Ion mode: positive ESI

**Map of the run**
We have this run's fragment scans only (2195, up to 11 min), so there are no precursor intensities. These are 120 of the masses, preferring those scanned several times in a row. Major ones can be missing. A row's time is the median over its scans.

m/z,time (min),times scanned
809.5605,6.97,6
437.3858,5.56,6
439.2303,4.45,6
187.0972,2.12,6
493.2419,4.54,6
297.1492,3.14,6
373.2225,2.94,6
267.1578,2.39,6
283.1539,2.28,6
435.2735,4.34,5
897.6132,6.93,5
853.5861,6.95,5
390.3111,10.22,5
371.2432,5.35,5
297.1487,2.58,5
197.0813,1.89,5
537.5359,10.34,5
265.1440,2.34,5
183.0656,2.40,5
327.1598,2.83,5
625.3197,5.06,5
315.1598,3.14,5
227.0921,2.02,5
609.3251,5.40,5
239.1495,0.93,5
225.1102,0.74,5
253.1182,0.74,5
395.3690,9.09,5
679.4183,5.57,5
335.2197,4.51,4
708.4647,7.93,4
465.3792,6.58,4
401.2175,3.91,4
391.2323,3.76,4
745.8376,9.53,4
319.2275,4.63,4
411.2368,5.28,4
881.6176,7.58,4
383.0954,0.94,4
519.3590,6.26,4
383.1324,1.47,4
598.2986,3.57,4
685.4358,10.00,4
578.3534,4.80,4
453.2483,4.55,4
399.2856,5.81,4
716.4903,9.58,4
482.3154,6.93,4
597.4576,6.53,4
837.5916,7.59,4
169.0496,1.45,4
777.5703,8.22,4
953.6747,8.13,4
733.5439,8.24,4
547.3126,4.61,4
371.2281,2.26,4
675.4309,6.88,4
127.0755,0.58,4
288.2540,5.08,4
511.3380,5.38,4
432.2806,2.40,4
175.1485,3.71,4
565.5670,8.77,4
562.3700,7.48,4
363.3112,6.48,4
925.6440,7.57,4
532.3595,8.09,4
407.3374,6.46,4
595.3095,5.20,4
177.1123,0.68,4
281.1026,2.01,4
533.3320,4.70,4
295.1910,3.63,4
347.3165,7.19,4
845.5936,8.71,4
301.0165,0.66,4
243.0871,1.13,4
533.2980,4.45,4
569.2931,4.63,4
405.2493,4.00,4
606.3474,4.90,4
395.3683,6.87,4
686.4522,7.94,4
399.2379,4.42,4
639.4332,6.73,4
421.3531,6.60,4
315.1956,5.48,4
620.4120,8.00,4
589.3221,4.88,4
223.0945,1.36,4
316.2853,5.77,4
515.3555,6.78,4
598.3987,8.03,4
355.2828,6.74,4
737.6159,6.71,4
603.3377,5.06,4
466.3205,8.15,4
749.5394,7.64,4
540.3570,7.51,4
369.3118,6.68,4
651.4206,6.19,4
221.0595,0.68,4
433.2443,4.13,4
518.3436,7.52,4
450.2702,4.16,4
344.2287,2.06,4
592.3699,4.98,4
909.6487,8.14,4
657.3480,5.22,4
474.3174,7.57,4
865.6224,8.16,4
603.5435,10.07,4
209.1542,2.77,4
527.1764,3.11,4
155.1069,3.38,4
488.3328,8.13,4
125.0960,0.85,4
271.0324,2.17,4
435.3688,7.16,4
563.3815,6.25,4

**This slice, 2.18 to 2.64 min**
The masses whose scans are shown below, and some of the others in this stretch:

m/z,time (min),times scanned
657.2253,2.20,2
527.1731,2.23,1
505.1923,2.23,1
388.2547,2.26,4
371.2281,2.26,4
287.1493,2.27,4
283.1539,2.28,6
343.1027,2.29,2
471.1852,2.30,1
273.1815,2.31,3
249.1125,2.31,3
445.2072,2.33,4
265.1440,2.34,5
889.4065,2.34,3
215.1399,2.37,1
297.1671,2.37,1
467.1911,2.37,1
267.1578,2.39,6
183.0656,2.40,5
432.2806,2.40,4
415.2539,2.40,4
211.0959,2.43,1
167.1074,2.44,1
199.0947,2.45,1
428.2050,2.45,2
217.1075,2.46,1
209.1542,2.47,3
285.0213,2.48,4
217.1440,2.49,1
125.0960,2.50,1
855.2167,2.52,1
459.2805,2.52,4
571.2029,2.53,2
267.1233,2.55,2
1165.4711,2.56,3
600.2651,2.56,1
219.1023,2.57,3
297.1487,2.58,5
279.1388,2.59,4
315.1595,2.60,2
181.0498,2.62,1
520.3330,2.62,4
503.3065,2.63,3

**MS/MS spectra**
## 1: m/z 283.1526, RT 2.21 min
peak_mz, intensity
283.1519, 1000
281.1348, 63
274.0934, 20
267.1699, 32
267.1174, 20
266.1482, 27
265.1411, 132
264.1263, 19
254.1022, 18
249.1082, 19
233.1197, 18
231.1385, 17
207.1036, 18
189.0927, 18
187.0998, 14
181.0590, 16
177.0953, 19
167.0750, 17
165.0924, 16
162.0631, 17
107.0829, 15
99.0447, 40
Best ion formula, uncertain: C13H24NaO5+. This scan alone may not settle the call.

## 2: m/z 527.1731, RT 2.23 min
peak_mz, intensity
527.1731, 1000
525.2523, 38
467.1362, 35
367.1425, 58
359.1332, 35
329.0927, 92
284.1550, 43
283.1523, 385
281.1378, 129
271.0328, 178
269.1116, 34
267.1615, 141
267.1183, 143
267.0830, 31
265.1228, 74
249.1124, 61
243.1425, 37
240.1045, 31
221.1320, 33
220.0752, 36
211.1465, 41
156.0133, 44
Best ion formula, uncertain: C22H32NaO13+. This scan alone may not settle the call.

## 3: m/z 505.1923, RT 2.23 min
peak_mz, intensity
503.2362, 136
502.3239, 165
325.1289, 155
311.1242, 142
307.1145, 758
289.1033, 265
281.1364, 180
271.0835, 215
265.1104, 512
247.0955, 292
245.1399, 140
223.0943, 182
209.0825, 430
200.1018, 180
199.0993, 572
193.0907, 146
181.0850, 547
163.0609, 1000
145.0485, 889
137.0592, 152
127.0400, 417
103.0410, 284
Best ion formula, uncertain: C22H33O13+. This scan alone may not settle the call.

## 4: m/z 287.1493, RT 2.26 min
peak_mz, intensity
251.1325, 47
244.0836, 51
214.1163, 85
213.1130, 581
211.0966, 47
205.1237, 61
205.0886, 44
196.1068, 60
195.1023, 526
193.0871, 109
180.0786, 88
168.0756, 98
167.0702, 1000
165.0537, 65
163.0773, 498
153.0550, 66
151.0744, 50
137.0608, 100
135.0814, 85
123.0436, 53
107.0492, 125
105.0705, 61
[M+H]+ of C14H22O6; best candidate, uncertain: COc1cc(CCCO)cc(OC)c1OC(CO)CO. (p = 0.63). Class: Benzene and substituted derivatives.
Possible structures for C14H22O6 [M+H]+ (probability): COc1cc(CCCO)cc(OC)c1OC(CO)CO 0.63 | other 0.37
Peak assignments: 213.1130 C11H17O4+ (loss of C3H6O2) | 211.0966 C11H15O4+ (loss of C3H8O2) | 195.1023 C11H15O3+ (loss of C3H8O3) | 193.0871 C11H13O3+ | 167.0702 C9H11O3+ | 153.0550 C8H9O3+ | 137.0608 C8H9O2+ | 135.0814 C9H11O+ | 123.0436 C7H7O2+ | 107.0492 C7H7O+ | 105.0705 C8H9+

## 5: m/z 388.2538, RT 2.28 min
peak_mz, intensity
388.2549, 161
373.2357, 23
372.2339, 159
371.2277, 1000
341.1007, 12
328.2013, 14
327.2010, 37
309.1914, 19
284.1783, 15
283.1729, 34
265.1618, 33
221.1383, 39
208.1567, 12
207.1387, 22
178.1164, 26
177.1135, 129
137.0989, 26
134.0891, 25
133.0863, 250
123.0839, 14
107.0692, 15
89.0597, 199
[M+NH4]+ of C16H34O9; best candidate, uncertain: Octaethylene glycol, OCCOCCOCCOCCOCCOCCOCCOCCO. This scan alone may not settle the call. (p = 0.56).
Possible structures for C16H34O9 [M+NH4]+ (probability): Octaethylene glycol, OCCOCCOCCOCCOCCOCCOCCOCCO 0.56 | other 0.44
Peak assignments: 388.2549 C16H38NO9+ (precursor) | 371.2277 C16H35O9+ (loss of NH3) | 133.0863 C6H13O3+ | 89.0597 C4H9O2+

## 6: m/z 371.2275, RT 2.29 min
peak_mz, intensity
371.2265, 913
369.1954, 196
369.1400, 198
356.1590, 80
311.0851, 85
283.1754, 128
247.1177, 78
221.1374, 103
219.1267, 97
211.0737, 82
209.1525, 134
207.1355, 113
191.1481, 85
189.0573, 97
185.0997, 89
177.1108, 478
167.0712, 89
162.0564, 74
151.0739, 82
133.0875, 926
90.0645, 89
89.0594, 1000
Comes out with scan 5, and together they fit one molecule, C16H34O9, as [M+NH4]+ there and [M+H]+ here. So this ion is probably C16H35O9+.

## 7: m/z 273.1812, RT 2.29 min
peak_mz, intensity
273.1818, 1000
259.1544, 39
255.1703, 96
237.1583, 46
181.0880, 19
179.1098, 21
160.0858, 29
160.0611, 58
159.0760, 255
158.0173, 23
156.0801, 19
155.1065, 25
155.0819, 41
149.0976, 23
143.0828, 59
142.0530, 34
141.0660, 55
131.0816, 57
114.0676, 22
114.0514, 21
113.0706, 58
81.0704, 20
Best ion formula, uncertain: C13H25N2O4+. (p = 0.83).
Peak assignments: 273.1818 C13H25N2O4+ (precursor) | 255.1703 C13H23N2O3+ (loss of H2O) | 160.0611 C6H10NO4+ | 159.0760 C6H11N2O3+ | 156.0801 C11H10N+ | 155.1065 C9H15O2+ | 155.0819 C7H11N2O2+ | 141.0660 C6H9N2O2+ | 131.0816 C5H11N2O2+ | 113.0706 C5H9N2O+ | 81.0704 C6H9+

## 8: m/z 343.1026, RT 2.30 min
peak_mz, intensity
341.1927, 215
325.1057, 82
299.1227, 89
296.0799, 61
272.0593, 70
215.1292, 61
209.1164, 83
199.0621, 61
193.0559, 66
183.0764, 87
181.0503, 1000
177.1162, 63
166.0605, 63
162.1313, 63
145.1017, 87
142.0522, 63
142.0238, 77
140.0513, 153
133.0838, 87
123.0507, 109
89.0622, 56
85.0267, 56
Best ion formula, uncertain: C15H19O9+. (p = 0.80).
Peak assignments: 181.0503 C9H9O4+ | 145.1017 C11H13+

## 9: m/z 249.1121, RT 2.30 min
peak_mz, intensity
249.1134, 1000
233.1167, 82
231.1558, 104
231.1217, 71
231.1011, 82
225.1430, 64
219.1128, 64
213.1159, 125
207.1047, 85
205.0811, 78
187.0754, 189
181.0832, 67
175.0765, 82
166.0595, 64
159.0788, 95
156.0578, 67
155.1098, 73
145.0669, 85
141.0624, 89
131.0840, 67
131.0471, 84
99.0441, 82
Best ion formula, uncertain: C14H17O4+.

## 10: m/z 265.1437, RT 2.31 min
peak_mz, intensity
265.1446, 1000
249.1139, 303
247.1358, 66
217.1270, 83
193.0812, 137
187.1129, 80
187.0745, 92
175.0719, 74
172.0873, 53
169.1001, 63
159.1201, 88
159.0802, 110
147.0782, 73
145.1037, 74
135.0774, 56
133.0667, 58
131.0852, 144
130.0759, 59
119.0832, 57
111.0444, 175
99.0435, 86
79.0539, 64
The ion is C15H21O4+.

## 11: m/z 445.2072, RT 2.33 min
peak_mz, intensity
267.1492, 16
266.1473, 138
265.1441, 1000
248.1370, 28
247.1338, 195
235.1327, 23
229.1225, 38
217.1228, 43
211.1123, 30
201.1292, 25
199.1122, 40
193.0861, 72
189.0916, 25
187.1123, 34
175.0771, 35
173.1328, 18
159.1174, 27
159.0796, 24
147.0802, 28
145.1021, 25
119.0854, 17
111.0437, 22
[M+H]+ of C21H32O10; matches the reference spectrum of CC(C=CC1(O)C2(C)COC1(C)CC(OC1OC(CO)C(O)C(O)C1O)C2)=CC(=O)O. Isomers are not excluded. (Lipids and lipid-like molecules > Prenol lipids).
Peak assignments: 265.1441 C15H21O4+ | 247.1338 C15H19O3+ | 229.1225 C15H17O2+ | 217.1228 C14H17O2+ | 211.1123 C15H15O+ | 199.1122 C14H15O+ | 193.0861 C11H13O3+ | 189.0916 C12H13O2+ | 187.1123 C13H15O+ | 173.1328 C13H17+ | 159.1174 C12H15+ | 147.0802 C10H11O+ | 145.1021 C11H13+ | 119.0854 C9H11+ | 111.0437 C6H7O2+

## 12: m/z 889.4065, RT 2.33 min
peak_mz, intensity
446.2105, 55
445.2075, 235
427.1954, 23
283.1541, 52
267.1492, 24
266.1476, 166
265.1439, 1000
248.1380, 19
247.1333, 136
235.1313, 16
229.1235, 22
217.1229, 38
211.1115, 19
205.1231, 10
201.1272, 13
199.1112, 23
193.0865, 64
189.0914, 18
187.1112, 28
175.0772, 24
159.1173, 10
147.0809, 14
Appears at about the same time as scan 11, and the two masses fit one molecule, C21H32O10, as [M+H]+ there and [2M+H]+ here. That would make the ion C42H65O20+.
Peak assignments: 445.2075 C21H33O10+ | 283.1541 C15H23O5+ | 265.1439 C15H21O4+ | 247.1333 C15H19O3+ | 193.0865 C11H13O3+

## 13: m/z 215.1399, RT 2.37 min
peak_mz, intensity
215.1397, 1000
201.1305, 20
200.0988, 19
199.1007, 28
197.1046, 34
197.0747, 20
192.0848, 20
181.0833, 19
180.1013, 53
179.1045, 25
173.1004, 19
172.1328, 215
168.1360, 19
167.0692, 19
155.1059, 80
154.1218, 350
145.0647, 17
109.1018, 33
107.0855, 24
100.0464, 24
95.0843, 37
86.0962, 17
The ion is C10H19N2O3+. This scan alone may not settle the call.

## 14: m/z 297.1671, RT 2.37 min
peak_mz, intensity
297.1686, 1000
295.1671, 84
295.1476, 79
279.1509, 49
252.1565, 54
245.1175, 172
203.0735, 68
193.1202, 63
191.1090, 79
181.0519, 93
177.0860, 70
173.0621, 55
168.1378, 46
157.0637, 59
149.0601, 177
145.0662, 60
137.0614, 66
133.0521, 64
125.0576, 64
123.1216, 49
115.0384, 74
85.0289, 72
By mass alone: 85.0289 C4H5O2+. No confident formula. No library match.

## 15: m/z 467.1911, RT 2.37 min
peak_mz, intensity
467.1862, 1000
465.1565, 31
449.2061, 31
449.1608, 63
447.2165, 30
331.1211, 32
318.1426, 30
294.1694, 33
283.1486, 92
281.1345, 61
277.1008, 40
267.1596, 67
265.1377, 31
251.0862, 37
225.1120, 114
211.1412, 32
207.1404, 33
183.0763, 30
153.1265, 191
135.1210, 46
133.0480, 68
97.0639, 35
No confident formula. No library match.

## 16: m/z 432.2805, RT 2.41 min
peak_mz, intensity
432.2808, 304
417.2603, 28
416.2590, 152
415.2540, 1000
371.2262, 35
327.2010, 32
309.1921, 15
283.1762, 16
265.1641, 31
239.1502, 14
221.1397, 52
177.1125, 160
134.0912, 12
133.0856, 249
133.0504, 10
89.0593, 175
Likely Nonaethylene glycol, OCCOCCOCCOCCOCCOCCOCCOCCOCCO (C18H38O10, [M+NH4]+). (p = 0.87). Class: Organooxygen compounds.
Possible structures for C18H38O10 [M+NH4]+ (probability): Nonaethylene glycol, OCCOCCOCCOCCOCCOCCOCCOCCOCCO 0.87 | other 0.13
Peak assignments: 432.2808 C18H42NO10+ (precursor) | 415.2540 C18H39O10+ (loss of NH3) | 177.1125 C8H17O4+ (piece *CCOCCOCCOCCO) | 133.0856 C6H13O3+ (piece *CCOCCOCCO) | 89.0593 C4H9O2+ (piece *CCOCCO)

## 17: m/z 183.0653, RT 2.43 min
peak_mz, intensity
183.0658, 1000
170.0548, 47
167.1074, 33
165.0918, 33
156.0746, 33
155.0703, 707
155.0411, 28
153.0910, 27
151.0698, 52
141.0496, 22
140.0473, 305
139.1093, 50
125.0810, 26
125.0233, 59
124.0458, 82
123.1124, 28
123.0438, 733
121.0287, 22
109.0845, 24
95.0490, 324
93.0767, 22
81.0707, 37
[M+H]+ of C9H10O4; best candidate, uncertain: Syringaldehyde, COc1cc(C=O)cc(OC)c1O. (p = 0.69). Class: Phenols.
Possible structures for C9H10O4 [M+H]+ (probability): Syringaldehyde, COc1cc(C=O)cc(OC)c1O 0.69 | other 0.31
Peak assignments: 183.0658 C9H11O4+ (precursor) | 155.0703 C8H11O3+ (loss of CO) | 140.0473 C7H8O3+• | 125.0233 C6H5O3+ (loss of C3H6O) | 123.0438 C7H7O2+ (loss of C2H4O2) | 95.0490 C6H7O+ (loss of C3H4O3) | 81.0707 C6H9+

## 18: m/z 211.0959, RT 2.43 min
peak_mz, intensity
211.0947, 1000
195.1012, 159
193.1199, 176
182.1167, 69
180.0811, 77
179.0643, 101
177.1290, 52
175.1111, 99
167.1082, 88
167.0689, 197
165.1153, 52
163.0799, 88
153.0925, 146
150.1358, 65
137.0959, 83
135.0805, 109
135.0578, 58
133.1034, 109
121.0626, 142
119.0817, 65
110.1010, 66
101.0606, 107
Precursor loses C2H2O3 to 137.0959. By mass alone: 137.0959 C9H13O+, 135.0805 C9H11O+, 119.0817 C4H11N2O2+. No confident formula. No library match.

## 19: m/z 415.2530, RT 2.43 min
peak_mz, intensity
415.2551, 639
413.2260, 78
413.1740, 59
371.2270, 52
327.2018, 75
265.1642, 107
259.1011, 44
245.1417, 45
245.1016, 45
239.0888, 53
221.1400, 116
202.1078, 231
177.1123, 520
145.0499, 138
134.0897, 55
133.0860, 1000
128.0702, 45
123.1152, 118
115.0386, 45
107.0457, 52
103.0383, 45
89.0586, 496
Elutes with scan 16, and the two masses fit one molecule, C18H38O10, as [M+NH4]+ there and [M+H]+ here. Likely Nonaethylene glycol, OCCOCCOCCOCCOCCOCCOCCOCCOCCO (C18H38O10, [M+H]+). This scan alone may not settle the call. (p = 0.74).
Possible structures for C18H38O10 [M+H]+ (probability): Nonaethylene glycol, OCCOCCOCCOCCOCCOCCOCCOCCOCCO 0.74 | OCCOCCOCCOCC(COCCO)COCCOCCOCCO 0.06 | OCCOCCOCCOCCOCCOCC(O)CCC(CO)(CO)CO 0.04 | other 0.16
Peak assignments: 415.2551 C18H39O10+ (precursor) | 371.2270 C16H35O9+ (loss of C2H4O) | 327.2018 C14H31O8+ (piece *OCCOCCOCCOCCOCCOCCOCCO) | 265.1642 C12H25O6+ (piece *CCOCCOCCOCCOCCOCCO) | 177.1123 C8H17O4+ (piece *CCOCCOCCOCCO) | 145.0499 C6H9O4+ | 133.0860 C6H13O3+ (piece *CCOCCOCCO) | 115.0386 C5H7O3+ | 103.0383 C4H7O3+

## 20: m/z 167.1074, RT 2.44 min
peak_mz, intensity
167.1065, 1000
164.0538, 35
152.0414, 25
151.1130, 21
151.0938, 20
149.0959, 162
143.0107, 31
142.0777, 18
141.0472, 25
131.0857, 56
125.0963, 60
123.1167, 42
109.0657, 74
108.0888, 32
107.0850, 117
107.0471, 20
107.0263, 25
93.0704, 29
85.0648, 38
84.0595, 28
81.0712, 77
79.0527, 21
Ion C10H15O2+, likely [M+H]+ of C10H14O2; structure open. This scan alone may not settle the call. (p = 0.77).
Possible structures for C10H14O2 [M+H]+ (probability): Camphorquinone, CC12CCC(C(=O)C1=O)C2(C)C 0.27 | 4-(3-oxobutyl)cyclohex-3-en-1-one, CC(=O)CCC1=CCC(=O)CC1 0.07 | 2-butyl-3-ethenyl-2H-furan-5-one, C=CC1=CC(=O)OC1CCCC 0.05 | other 0.61
Peak assignments: 167.1065 C10H15O2+ (precursor) | 149.0959 C10H13O+ (loss of H2O) | 131.0857 C10H11+ (loss of 2 H2O) | 125.0963 C8H13O+ (loss of C2H2O) | 123.1167 C9H15+ (loss of CO2) | 109.0657 C7H9O+ (loss of C3H6O) | 107.0850 C8H11+ (loss of C2H4O2) | 93.0704 C7H9+ (loss of C3H6O2) | 85.0648 C5H9O+ (loss of C5H6O)

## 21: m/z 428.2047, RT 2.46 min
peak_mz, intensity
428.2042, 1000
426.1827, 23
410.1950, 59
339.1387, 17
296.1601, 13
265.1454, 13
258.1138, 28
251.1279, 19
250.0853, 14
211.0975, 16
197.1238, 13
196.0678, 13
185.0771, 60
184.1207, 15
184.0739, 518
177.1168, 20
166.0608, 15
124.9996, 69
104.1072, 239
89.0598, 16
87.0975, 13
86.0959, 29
Probably LPC 9:1;O2, C17H34NO9P, as [M+H]+. (p = 0.74).
Peak assignments: 428.2042 C17H35NO9P+ (precursor) | 410.1950 C17H33NO8P+ (loss of H2O) | 184.0739 C5H15NO4P+ | 124.9996 C2H6O4P+ | 104.1072 C5H14NO+ | 86.0959 C5H12N+

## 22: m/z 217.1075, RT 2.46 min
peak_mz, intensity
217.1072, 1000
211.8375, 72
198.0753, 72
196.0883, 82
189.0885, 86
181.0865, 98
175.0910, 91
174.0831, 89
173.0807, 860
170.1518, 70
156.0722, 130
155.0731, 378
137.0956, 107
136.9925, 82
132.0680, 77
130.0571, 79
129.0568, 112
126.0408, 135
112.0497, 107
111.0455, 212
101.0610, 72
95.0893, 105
The ion is C10H17O5+. This scan alone may not settle the call.

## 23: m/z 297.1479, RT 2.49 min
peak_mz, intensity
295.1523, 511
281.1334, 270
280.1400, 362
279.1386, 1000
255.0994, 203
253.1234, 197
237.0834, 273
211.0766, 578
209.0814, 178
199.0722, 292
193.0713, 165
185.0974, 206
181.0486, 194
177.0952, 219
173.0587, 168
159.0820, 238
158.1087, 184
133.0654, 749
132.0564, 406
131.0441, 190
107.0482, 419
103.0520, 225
Best ion formula, uncertain: C19H21O3+. This scan alone may not settle the call.

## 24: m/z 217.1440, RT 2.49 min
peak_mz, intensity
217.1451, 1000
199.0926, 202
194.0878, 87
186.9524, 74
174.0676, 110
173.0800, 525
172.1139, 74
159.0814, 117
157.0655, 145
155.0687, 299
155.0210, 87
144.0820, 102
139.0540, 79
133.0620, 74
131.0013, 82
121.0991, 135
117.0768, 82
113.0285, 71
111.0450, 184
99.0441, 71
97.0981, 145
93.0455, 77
Best ion formula, uncertain: C11H21O4+. This scan alone may not settle the call.

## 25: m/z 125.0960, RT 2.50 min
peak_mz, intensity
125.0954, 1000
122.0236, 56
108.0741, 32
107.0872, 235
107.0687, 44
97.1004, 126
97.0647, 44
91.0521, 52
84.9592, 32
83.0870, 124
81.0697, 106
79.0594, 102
The ion is C8H13O+. This scan alone may not settle the call.

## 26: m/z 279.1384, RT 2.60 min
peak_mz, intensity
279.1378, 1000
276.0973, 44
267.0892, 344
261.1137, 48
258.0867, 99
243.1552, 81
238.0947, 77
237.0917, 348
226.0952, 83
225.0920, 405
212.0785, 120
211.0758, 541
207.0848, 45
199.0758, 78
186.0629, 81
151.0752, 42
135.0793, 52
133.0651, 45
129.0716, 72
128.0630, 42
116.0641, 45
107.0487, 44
Ion C19H19O2+, likely [M+H]+ of C19H18O2; structure open. (p = 0.87).
Peak assignments: 279.1378 C19H19O2+ (precursor) | 237.0917 C16H13O2+ (loss of C3H6) | 225.0920 C15H13O2+ (loss of C4H6) | 211.0758 C14H11O2+ (loss of C5H8) | 199.0758 C13H11O2+ (loss of C6H8) | 151.0752 C9H11O2+ | 133.0651 C9H9O+ | 107.0487 C7H7O+

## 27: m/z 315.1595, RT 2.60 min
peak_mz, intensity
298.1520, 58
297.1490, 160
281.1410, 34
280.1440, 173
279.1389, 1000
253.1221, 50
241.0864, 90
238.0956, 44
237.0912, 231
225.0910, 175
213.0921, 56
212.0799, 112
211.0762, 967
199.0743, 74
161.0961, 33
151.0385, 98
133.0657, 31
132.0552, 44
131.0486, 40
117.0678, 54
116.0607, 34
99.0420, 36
Tentatively Oc1ccc2cc1Oc1ccc(cc1)CCC(O)CC(O)CC2 or a related isomer (C19H22O4, [M+H]+). (p = 0.51).
Possible structures for C19H22O4 [M+H]+ (probability): Oc1ccc2cc1Oc1ccc(cc1)CCC(O)CC(O)CC2 0.28 | Oc1ccc2cc1Oc1ccc(cc1)CCCCC(O)C(O)C2 (in silico) 0.04 | Oc1ccc2cc1Oc1ccc(cc1)C(O)CCCC(O)CC2 0.04 | Oc1ccc2cc1Oc1ccc(cc1)C(O)CC(O)CCCC2 0.03 | other 0.61
Peak assignments: 297.1490 C19H21O3+ (loss of H2O) | 279.1389 C19H19O2+ (loss of 2 H2O) | 253.1221 C17H17O2+ (loss of C2H6O2) | 241.0864 C15H13O3+ (loss of C4H10O) | 237.0912 C16H13O2+ | 225.0910 C15H13O2+ (loss of C4H10O2) | 213.0921 C14H13O2+ | 211.0762 C14H11O2+ | 151.0385 C8H7O3+ | 131.0486 C9H7O+

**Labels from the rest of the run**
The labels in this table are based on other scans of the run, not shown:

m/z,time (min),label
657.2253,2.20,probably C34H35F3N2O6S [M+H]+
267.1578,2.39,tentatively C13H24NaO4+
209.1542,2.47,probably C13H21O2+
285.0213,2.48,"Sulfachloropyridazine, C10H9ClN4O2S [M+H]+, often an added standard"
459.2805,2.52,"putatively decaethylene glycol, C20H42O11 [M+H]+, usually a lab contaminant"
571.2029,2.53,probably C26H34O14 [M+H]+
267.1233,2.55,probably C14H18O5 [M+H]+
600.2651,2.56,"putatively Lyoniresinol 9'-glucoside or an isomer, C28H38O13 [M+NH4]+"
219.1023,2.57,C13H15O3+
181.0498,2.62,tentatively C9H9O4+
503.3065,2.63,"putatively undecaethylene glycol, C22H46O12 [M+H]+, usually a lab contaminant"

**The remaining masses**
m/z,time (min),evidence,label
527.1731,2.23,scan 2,tentatively C22H32NaO13+
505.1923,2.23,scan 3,tentatively C22H33O13+
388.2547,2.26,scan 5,"tentatively Octaethylene glycol, C16H34O9 [M+NH4]+, usually a lab contaminant"
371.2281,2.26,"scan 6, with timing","probably [M+H]+ of the molecule that gives 388.2547 (tentatively Octaethylene glycol), usually a lab contaminant"
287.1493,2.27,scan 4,"tentatively COc1cc(CCCO)cc(OC)c1OC(CO)CO, C14H22O6 [M+H]+"
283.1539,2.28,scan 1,tentatively C13H24NaO5+
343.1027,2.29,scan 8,tentatively C15H19O9+
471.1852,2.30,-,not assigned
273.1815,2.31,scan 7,tentatively C13H25N2O4+
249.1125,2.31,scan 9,tentatively C14H17O4+
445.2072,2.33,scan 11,"putatively CC(C=CC1(O)C2(C)COC1(C)CC(OC1OC(CO)C(O)C(O)C1O)C2)=CC(=O)O or an isomer, C21H32O10 [M+H]+"
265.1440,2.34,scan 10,probably C15H21O4+
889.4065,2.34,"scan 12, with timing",probably [2M+H]+ of the molecule that gives 445.2072 (C21H32O10)
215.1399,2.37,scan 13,probably C10H19N2O3+
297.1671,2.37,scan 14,not assigned
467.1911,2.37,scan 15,not assigned
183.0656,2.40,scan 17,"tentatively Syringaldehyde, C9H10O4 [M+H]+"
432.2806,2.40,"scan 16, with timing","probably [M+NH4]+ of the molecule that gives 415.2539 (likely Nonaethylene glycol), usually a lab contaminant"
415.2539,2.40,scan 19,"likely Nonaethylene glycol, C18H38O10 [M+H]+, usually a lab contaminant"
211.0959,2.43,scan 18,not assigned
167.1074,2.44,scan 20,probably C10H14O2 [M+H]+
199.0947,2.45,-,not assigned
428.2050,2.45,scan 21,"likely LPC 9:1;O2, C17H34NO9P [M+H]+"
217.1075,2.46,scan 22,probably C10H17O5+
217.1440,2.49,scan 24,tentatively C11H21O4+
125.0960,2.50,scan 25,probably C8H13O+
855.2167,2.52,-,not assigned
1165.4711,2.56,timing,probably [2M+H]+ of the molecule that gives 600.2651 (putatively Lyoniresinol 9'-glucoside or an isomer)
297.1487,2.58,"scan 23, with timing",probably [M+H-H2O]+ of the molecule that gives 315.1595 (tentatively Oc1ccc2cc1Oc1ccc(cc1)CCC(O)CC(O)CC2 or an isomer)
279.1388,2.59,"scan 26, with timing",probably [M+H-2H2O]+ of the molecule that gives 315.1595 (tentatively Oc1ccc2cc1Oc1ccc(cc1)CCC(O)CC(O)CC2 or an isomer)
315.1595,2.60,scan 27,"tentatively Oc1ccc2cc1Oc1ccc(cc1)CCC(O)CC(O)CC2 or an isomer, C19H22O4 [M+H]+"
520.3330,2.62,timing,"probably [M+NH4]+ of the molecule that gives 503.3065 (putatively undecaethylene glycol), usually a lab contaminant"

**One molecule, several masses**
- At 2.26 min, 2 masses probably come from one molecule, tentatively Octaethylene glycol (C16H34O9), usually a lab contaminant: 388.2547 [M+NH4]+ and 371.2281 [M+H]+.
- At 2.33 min, 2 masses probably come from one molecule, putatively CC(C=CC1(O)C2(C)COC1(C)CC(OC1OC(CO)C(O)C(O)C1O)C2)=CC(=O)O or an isomer (C21H32O10): 445.2072 [M+H]+ and 889.4065 [2M+H]+.
- At 2.40 min, 2 masses probably come from one molecule, likely Nonaethylene glycol (C18H38O10), usually a lab contaminant: 415.2539 [M+H]+ and 432.2806 [M+NH4]+.
- At 2.56 min, 2 masses probably come from one molecule, putatively Lyoniresinol 9'-glucoside or an isomer (C28H38O13): 600.2651 [M+NH4]+ and 1165.4711 [2M+H]+.
- At 2.60 min, 3 masses probably come from one molecule, tentatively Oc1ccc2cc1Oc1ccc(cc1)CCC(O)CC(O)CC2 or an isomer (C19H22O4): 315.1595 [M+H]+, 297.1487 [M+H-H2O]+ and 279.1388 [M+H-2H2O]+.
- At 2.63 min, 2 masses probably come from one molecule, putatively undecaethylene glycol (C22H46O12), usually a lab contaminant: 503.3065 [M+H]+ and 520.3330 [M+NH4]+.